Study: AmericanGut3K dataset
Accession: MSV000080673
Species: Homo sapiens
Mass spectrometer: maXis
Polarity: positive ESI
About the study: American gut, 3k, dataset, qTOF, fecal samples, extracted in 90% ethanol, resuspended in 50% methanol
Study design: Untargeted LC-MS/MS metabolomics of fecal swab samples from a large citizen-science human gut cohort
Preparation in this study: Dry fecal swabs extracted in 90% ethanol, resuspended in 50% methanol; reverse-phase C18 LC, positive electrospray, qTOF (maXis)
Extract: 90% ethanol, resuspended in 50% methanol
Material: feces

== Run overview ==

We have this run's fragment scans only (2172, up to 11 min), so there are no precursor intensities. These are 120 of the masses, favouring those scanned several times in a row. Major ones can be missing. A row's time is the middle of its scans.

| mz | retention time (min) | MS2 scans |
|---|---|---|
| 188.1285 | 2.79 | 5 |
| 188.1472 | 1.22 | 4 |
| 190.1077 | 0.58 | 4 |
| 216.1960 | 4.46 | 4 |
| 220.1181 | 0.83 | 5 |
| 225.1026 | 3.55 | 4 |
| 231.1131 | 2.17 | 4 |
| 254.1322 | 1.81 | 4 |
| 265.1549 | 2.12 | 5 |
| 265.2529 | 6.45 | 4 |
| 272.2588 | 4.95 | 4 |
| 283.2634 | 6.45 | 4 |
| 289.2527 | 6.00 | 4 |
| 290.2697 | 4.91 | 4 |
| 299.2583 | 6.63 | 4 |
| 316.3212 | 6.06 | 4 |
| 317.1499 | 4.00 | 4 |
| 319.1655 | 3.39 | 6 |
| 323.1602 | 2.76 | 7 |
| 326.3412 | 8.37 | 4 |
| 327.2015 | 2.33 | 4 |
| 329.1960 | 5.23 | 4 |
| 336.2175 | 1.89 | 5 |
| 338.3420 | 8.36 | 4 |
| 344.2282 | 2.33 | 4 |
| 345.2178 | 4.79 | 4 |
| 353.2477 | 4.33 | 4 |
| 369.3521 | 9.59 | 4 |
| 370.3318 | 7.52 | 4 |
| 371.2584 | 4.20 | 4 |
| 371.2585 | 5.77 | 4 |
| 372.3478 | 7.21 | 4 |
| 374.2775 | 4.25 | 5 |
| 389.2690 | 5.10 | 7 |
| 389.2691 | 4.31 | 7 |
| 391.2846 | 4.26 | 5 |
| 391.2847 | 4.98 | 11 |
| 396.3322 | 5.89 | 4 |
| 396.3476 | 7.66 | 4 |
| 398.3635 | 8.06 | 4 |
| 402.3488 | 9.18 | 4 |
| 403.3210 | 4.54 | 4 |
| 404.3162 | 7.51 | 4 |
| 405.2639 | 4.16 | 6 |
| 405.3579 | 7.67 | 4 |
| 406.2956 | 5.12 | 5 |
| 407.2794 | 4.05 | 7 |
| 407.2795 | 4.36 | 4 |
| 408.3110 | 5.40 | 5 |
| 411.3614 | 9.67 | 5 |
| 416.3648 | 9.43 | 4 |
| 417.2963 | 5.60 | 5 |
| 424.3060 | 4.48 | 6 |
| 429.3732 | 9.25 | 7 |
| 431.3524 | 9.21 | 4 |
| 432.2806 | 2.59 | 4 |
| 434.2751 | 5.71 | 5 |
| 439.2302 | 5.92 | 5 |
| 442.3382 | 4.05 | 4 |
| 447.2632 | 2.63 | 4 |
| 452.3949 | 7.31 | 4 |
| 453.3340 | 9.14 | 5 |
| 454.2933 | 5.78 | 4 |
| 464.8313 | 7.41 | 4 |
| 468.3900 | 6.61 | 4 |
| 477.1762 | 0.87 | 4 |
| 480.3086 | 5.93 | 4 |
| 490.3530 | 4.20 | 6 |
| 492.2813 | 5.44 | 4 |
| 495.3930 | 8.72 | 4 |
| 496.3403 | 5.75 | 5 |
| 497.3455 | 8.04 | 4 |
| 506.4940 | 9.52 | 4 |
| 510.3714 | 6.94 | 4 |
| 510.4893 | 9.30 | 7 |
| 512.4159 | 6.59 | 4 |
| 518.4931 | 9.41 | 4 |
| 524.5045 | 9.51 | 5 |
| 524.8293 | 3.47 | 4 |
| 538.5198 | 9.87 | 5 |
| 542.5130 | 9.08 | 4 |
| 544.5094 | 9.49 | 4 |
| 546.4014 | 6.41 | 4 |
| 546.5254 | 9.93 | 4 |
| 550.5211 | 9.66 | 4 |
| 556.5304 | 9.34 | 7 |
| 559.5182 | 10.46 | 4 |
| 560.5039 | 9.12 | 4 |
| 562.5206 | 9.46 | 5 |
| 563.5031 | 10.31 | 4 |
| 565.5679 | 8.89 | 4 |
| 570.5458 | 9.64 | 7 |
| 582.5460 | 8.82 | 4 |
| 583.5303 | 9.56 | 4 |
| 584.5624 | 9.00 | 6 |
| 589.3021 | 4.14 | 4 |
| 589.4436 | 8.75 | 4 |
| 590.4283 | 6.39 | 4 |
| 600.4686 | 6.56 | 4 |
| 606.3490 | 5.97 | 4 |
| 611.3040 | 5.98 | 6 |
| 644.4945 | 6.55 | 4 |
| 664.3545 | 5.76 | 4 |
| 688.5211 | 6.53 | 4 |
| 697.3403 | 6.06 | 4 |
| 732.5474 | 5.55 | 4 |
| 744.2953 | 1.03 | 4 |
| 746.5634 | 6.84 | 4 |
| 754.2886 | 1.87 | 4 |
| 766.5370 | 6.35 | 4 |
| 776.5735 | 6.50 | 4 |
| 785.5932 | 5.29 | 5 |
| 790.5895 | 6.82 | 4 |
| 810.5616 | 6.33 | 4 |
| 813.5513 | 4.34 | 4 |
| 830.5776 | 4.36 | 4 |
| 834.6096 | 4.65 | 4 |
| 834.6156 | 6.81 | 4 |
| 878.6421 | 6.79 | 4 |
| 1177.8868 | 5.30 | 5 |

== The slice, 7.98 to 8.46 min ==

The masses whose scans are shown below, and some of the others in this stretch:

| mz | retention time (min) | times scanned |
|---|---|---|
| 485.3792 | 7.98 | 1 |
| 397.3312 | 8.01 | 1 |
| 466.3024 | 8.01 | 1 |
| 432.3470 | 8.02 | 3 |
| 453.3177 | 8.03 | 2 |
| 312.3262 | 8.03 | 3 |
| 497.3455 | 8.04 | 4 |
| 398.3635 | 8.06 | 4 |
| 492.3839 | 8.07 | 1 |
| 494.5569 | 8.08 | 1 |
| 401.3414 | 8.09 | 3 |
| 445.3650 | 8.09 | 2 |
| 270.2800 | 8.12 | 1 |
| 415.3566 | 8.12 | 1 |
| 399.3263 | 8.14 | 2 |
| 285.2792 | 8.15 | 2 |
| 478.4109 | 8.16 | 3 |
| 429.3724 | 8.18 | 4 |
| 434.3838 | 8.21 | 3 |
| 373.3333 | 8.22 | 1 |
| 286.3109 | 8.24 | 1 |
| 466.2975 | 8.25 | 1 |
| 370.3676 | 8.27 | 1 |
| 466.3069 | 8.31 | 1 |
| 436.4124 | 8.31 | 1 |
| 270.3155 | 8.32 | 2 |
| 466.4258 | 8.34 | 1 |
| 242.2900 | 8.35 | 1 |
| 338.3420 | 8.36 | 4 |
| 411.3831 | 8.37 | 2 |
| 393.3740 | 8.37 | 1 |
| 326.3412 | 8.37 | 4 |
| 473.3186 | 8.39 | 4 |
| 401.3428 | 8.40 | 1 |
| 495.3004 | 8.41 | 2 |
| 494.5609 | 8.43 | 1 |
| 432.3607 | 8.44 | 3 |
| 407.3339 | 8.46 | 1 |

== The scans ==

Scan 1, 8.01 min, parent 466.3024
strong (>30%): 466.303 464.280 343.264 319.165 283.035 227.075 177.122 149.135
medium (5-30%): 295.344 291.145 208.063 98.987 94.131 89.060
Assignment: Small ions: 89.060 C4H9O2+.

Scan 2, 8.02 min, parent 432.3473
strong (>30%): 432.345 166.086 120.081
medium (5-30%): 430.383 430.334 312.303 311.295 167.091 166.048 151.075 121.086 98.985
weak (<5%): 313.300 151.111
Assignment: Peaks explained: 311.295 C20H39O2+, 166.086 C9H12NO2+, 120.081 C8H10N+. [M+H]+ of C27H45NO3; probably N-Stearoyl phenylalanine, CCCCCCCCCCCCCCCCCC(=O)NC(Cc1ccccc1)C(=O)O or a near isomer. Class: Carboxylic acids and derivatives.

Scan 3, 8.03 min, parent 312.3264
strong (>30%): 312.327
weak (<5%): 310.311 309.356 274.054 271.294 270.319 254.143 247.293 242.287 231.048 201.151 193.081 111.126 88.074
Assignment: The ion is C20H42NO+. This scan alone may not settle the call.

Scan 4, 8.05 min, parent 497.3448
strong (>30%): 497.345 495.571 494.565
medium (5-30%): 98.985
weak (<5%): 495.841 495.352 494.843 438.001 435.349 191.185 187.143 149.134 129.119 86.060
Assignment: The ion is C26H50NaO7+. This ion alone may not settle the call. Much of the strong signal is not assigned to this ion.

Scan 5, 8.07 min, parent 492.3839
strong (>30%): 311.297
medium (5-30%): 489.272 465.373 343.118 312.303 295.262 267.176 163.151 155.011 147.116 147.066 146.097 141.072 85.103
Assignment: Small ions: 147.066 C7H7N4+, 146.097 C10H12N+.

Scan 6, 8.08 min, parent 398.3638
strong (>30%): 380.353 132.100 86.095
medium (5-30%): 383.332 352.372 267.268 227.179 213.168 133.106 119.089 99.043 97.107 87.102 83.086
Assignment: Losses from the precursor: H2O to 380.353. Peaks explained: 380.353 C24H46NO2+, 267.268 C18H35O+, 83.086 C6H11+. Best ion formula, uncertain: C24H48NO3+. Much of the strong signal is not assigned to this ion.

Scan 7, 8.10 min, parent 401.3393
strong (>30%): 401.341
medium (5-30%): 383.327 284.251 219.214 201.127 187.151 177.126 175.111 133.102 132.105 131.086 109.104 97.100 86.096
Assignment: Small ions: 133.102 C10H13+, 131.086 C10H11+, 86.096 C5H12N+.

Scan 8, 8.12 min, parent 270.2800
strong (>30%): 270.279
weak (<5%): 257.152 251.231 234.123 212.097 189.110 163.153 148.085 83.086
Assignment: The ion is C17H36NO+. This scan alone may not settle the call.

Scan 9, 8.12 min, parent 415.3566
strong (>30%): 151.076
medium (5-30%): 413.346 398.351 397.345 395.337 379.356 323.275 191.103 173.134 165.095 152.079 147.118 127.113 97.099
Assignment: Best ion formula, uncertain: C28H47O2+. Class: Prenol lipids.
Ranked candidates for C28H46O2 [M+H]+: dehydro-gamma-tocopherol, Cc1c(O)cc2c(c1C)OC(C)(CCCC(C)CCCC(C)CCCC(C)C)C=C2 (15%); CC(=CCCC1(C)CCc2cc(O)c(C)c(C)c2O1)CCCC(C)CCCC(C)C (9%); CC(=CCCC(C)CCCC1(C)CCc2cc(O)c(C)c(C)c2O1)CCCC(C)C (8%); CC(C)=CCCC(C)CCCC(C)CCCC1(C)CCc2cc(O)c(C)c(C)c2O1 (5%); CC(C)=CCCC(C)CCCC(C)CCCC1(C)CCc2c(C)c(O)cc(C)c2O1 (4%); other (59%)

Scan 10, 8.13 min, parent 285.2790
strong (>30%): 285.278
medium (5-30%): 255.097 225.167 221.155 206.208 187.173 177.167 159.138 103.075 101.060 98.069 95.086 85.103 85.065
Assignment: C18H37O2+; most likely C18H36O2 as [M+H]+. No structure assigned.

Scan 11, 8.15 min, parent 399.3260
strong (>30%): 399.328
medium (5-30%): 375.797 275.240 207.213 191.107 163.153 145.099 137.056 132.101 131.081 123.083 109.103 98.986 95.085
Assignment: Best ion formula, uncertain: C27H43O2+.

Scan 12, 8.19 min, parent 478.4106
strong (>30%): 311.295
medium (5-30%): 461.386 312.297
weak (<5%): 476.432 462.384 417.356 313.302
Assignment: The ion is C26H56NO6+. Much of the strong signal is not assigned to this ion.

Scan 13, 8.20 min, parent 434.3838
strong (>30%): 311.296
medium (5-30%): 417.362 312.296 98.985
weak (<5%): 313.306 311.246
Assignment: The ion is C24H52NO5+. Much of the strong signal is not assigned to this ion.

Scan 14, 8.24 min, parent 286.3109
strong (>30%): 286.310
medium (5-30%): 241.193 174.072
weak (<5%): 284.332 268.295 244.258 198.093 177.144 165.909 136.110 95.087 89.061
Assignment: The ion is C18H40NO+. This scan alone may not settle the call.

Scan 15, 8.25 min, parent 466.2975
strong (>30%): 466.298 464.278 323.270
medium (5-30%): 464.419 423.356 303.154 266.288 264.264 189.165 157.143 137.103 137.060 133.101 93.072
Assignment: Best ion formula, uncertain: C26H44NO4S+. This scan alone may not settle the call.

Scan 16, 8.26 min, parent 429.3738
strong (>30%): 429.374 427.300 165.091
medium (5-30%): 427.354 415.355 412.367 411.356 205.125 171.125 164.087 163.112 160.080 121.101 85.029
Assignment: The ion is C29H49O2+. This scan alone may not settle the call.

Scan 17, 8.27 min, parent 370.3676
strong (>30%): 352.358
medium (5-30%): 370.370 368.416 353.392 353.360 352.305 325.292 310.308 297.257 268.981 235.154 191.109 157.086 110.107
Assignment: Best ion formula, uncertain: C23H48NO2+.

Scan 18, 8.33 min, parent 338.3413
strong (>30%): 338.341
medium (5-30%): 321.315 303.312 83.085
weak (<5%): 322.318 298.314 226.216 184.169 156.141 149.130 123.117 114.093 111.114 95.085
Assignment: Losses from the precursor: NH3 to 321.315. Probably FA 22:1 amide, C22H43NO, as [M+H]+.

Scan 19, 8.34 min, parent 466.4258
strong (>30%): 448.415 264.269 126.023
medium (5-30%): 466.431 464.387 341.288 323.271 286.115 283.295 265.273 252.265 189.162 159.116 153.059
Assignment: Losses from the precursor: H2O to 448.415. A weak lead: Cer 29:2;O2, C29H55NO3, [M+H]+.

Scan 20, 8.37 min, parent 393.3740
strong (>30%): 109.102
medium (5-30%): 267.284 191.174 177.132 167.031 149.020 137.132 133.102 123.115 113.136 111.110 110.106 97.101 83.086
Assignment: Best ion formula, uncertain: C26H49O2+. This scan alone may not settle the call.

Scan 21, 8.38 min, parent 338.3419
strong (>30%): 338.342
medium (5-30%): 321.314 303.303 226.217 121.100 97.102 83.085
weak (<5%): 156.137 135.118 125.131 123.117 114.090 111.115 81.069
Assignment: C22H44NO+; most likely C22H43NO as [M+H]+. No structure assigned.

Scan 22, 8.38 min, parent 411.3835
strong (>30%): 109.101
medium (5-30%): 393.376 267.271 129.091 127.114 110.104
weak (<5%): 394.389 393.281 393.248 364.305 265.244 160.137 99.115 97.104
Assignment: C26H51O3+; most likely C26H50O3 as [M+H]+. No structure assigned. This scan alone may not settle the call.
Ranked candidates for C26H50O3 [M+H]+: 4-(oxolan-2-yl)butan-2-yl octadecanoate, CCCCCCCCCCCCCCCCCC(=O)OC(C)CCC1CCCO1 (13%); other (87%)

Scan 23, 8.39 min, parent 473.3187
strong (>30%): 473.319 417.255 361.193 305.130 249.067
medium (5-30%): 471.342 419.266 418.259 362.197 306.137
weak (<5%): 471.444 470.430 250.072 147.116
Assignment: C29H46O3P+; most likely C29H45O3P as [M+H]+. No structure assigned.
Ranked candidates for C29H45O3P [M+H]+: CC(C)(C)c1ccc(OP(C)(=O)Oc2ccc(C(C)(C)C)cc2C(C)(C)C)c(C(C)(C)C)c1 (25%); bis(2,4-ditert-butylphenyl) methyl phosphite, COP(Oc1ccc(C(C)(C)C)cc1C(C)(C)C)Oc1ccc(C(C)(C)C)cc1C(C)(C)C (14%); Cc1cc(C(C)(C)C)c(OP(O)Oc2ccc(C(C)(C)C)cc2C(C)(C)C)c(C(C)(C)C)c1 (11%); other (50%)

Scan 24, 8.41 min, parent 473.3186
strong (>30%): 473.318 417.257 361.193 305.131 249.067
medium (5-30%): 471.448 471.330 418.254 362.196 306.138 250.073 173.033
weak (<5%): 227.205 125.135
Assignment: C29H46O3P+; most likely C29H45O3P as [M+H]+. No structure assigned. Class: Benzene and substituted derivatives.
Ranked candidates for C29H45O3P [M+H]+: CC(C)(C)c1ccc(OP(C)(=O)Oc2ccc(C(C)(C)C)cc2C(C)(C)C)c(C(C)(C)C)c1 (25%); bis(2,4-ditert-butylphenyl) methyl phosphite, COP(Oc1ccc(C(C)(C)C)cc1C(C)(C)C)Oc1ccc(C(C)(C)C)cc1C(C)(C)C (14%); Cc1cc(C(C)(C)C)c(OP(O)Oc2ccc(C(C)(C)C)cc2C(C)(C)C)c(C(C)(C)C)c1 (11%); other (50%)

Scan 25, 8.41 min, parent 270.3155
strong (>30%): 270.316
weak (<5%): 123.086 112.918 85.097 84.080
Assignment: The ion is C18H40N+.

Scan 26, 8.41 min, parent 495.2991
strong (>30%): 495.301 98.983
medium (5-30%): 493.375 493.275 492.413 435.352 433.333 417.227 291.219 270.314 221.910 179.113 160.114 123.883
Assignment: Elutes with scan 23, and the two masses fit one molecule, C29H45O3P, as [M+H]+ there and [M+Na]+ here. That would make the ion C29H45NaO3P+.

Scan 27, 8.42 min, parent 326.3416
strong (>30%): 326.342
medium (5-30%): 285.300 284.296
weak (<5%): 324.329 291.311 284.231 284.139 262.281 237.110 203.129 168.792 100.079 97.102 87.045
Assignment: The ion is C21H44NO+. This scan alone may not settle the call.

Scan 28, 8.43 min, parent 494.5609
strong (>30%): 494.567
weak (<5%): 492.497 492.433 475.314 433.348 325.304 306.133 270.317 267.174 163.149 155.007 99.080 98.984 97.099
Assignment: Small ions: 163.149 C12H19+.

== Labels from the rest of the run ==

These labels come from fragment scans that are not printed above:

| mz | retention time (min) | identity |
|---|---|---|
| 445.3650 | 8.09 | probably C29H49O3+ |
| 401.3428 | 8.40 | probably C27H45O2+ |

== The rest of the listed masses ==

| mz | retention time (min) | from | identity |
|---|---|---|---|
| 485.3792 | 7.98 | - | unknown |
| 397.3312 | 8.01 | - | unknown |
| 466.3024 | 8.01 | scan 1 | unknown |
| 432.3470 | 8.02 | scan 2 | likely N-Stearoyl phenylalanine or an isomer, C27H45NO3 [M+H]+ |
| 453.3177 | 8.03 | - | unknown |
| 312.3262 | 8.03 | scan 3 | probably C20H42NO+ |
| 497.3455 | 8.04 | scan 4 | probably C26H50NaO7+ (the spectrum may be mixed) |
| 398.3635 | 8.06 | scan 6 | tentatively C24H48NO3+ (the spectrum may be mixed) |
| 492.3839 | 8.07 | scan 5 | unknown |
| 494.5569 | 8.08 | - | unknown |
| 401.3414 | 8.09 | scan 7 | unknown |
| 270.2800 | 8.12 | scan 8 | probably C17H36NO+ |
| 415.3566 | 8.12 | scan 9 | tentatively C28H47O2+ |
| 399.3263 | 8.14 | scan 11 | tentatively C27H43O2+ |
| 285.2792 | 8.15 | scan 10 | probably C18H36O2 [M+H]+ |
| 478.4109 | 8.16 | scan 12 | probably C26H56NO6+ (the spectrum may be mixed) |
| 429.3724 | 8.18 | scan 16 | probably C29H49O2+ |
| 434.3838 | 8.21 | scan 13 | probably C24H52NO5+ (the spectrum may be mixed) |
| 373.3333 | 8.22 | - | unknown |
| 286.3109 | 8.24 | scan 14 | probably C18H40NO+ |
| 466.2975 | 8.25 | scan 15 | tentatively C26H44NO4S+ |
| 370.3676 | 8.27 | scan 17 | tentatively C23H48NO2+ |
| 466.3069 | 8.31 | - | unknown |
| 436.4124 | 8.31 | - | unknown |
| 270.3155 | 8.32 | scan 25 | probably C18H40N+ |
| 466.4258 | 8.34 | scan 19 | tentatively Cer 29:2;O2, C29H55NO3 [M+H]+ |
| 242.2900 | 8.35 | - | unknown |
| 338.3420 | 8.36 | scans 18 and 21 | likely FA 22:1 amide, C22H43NO [M+H]+, usually a lab contaminant |
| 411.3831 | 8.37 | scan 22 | probably C26H50O3 [M+H]+ |
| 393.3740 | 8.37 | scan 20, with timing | probably [M+H-H2O]+ of the molecule that gives 411.3831 (C26H50O3) |
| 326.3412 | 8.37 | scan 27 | probably C21H44NO+ |
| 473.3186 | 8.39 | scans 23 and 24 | probably C29H45O3P [M+H]+ |
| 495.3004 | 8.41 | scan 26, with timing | probably [M+Na]+ of the molecule that gives 473.3186 (C29H45O3P) |
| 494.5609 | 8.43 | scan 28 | unknown |
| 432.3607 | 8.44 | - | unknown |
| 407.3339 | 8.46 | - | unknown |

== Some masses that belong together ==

- At 8.37 min, 2 masses probably come from one molecule, C26H50O3: 411.3831 [M+H]+ and 393.3740 [M+H-H2O]+.
- At 8.39 min, 2 masses probably come from one molecule, C29H45O3P: 473.3186 [M+H]+ and 495.3004 [M+Na]+.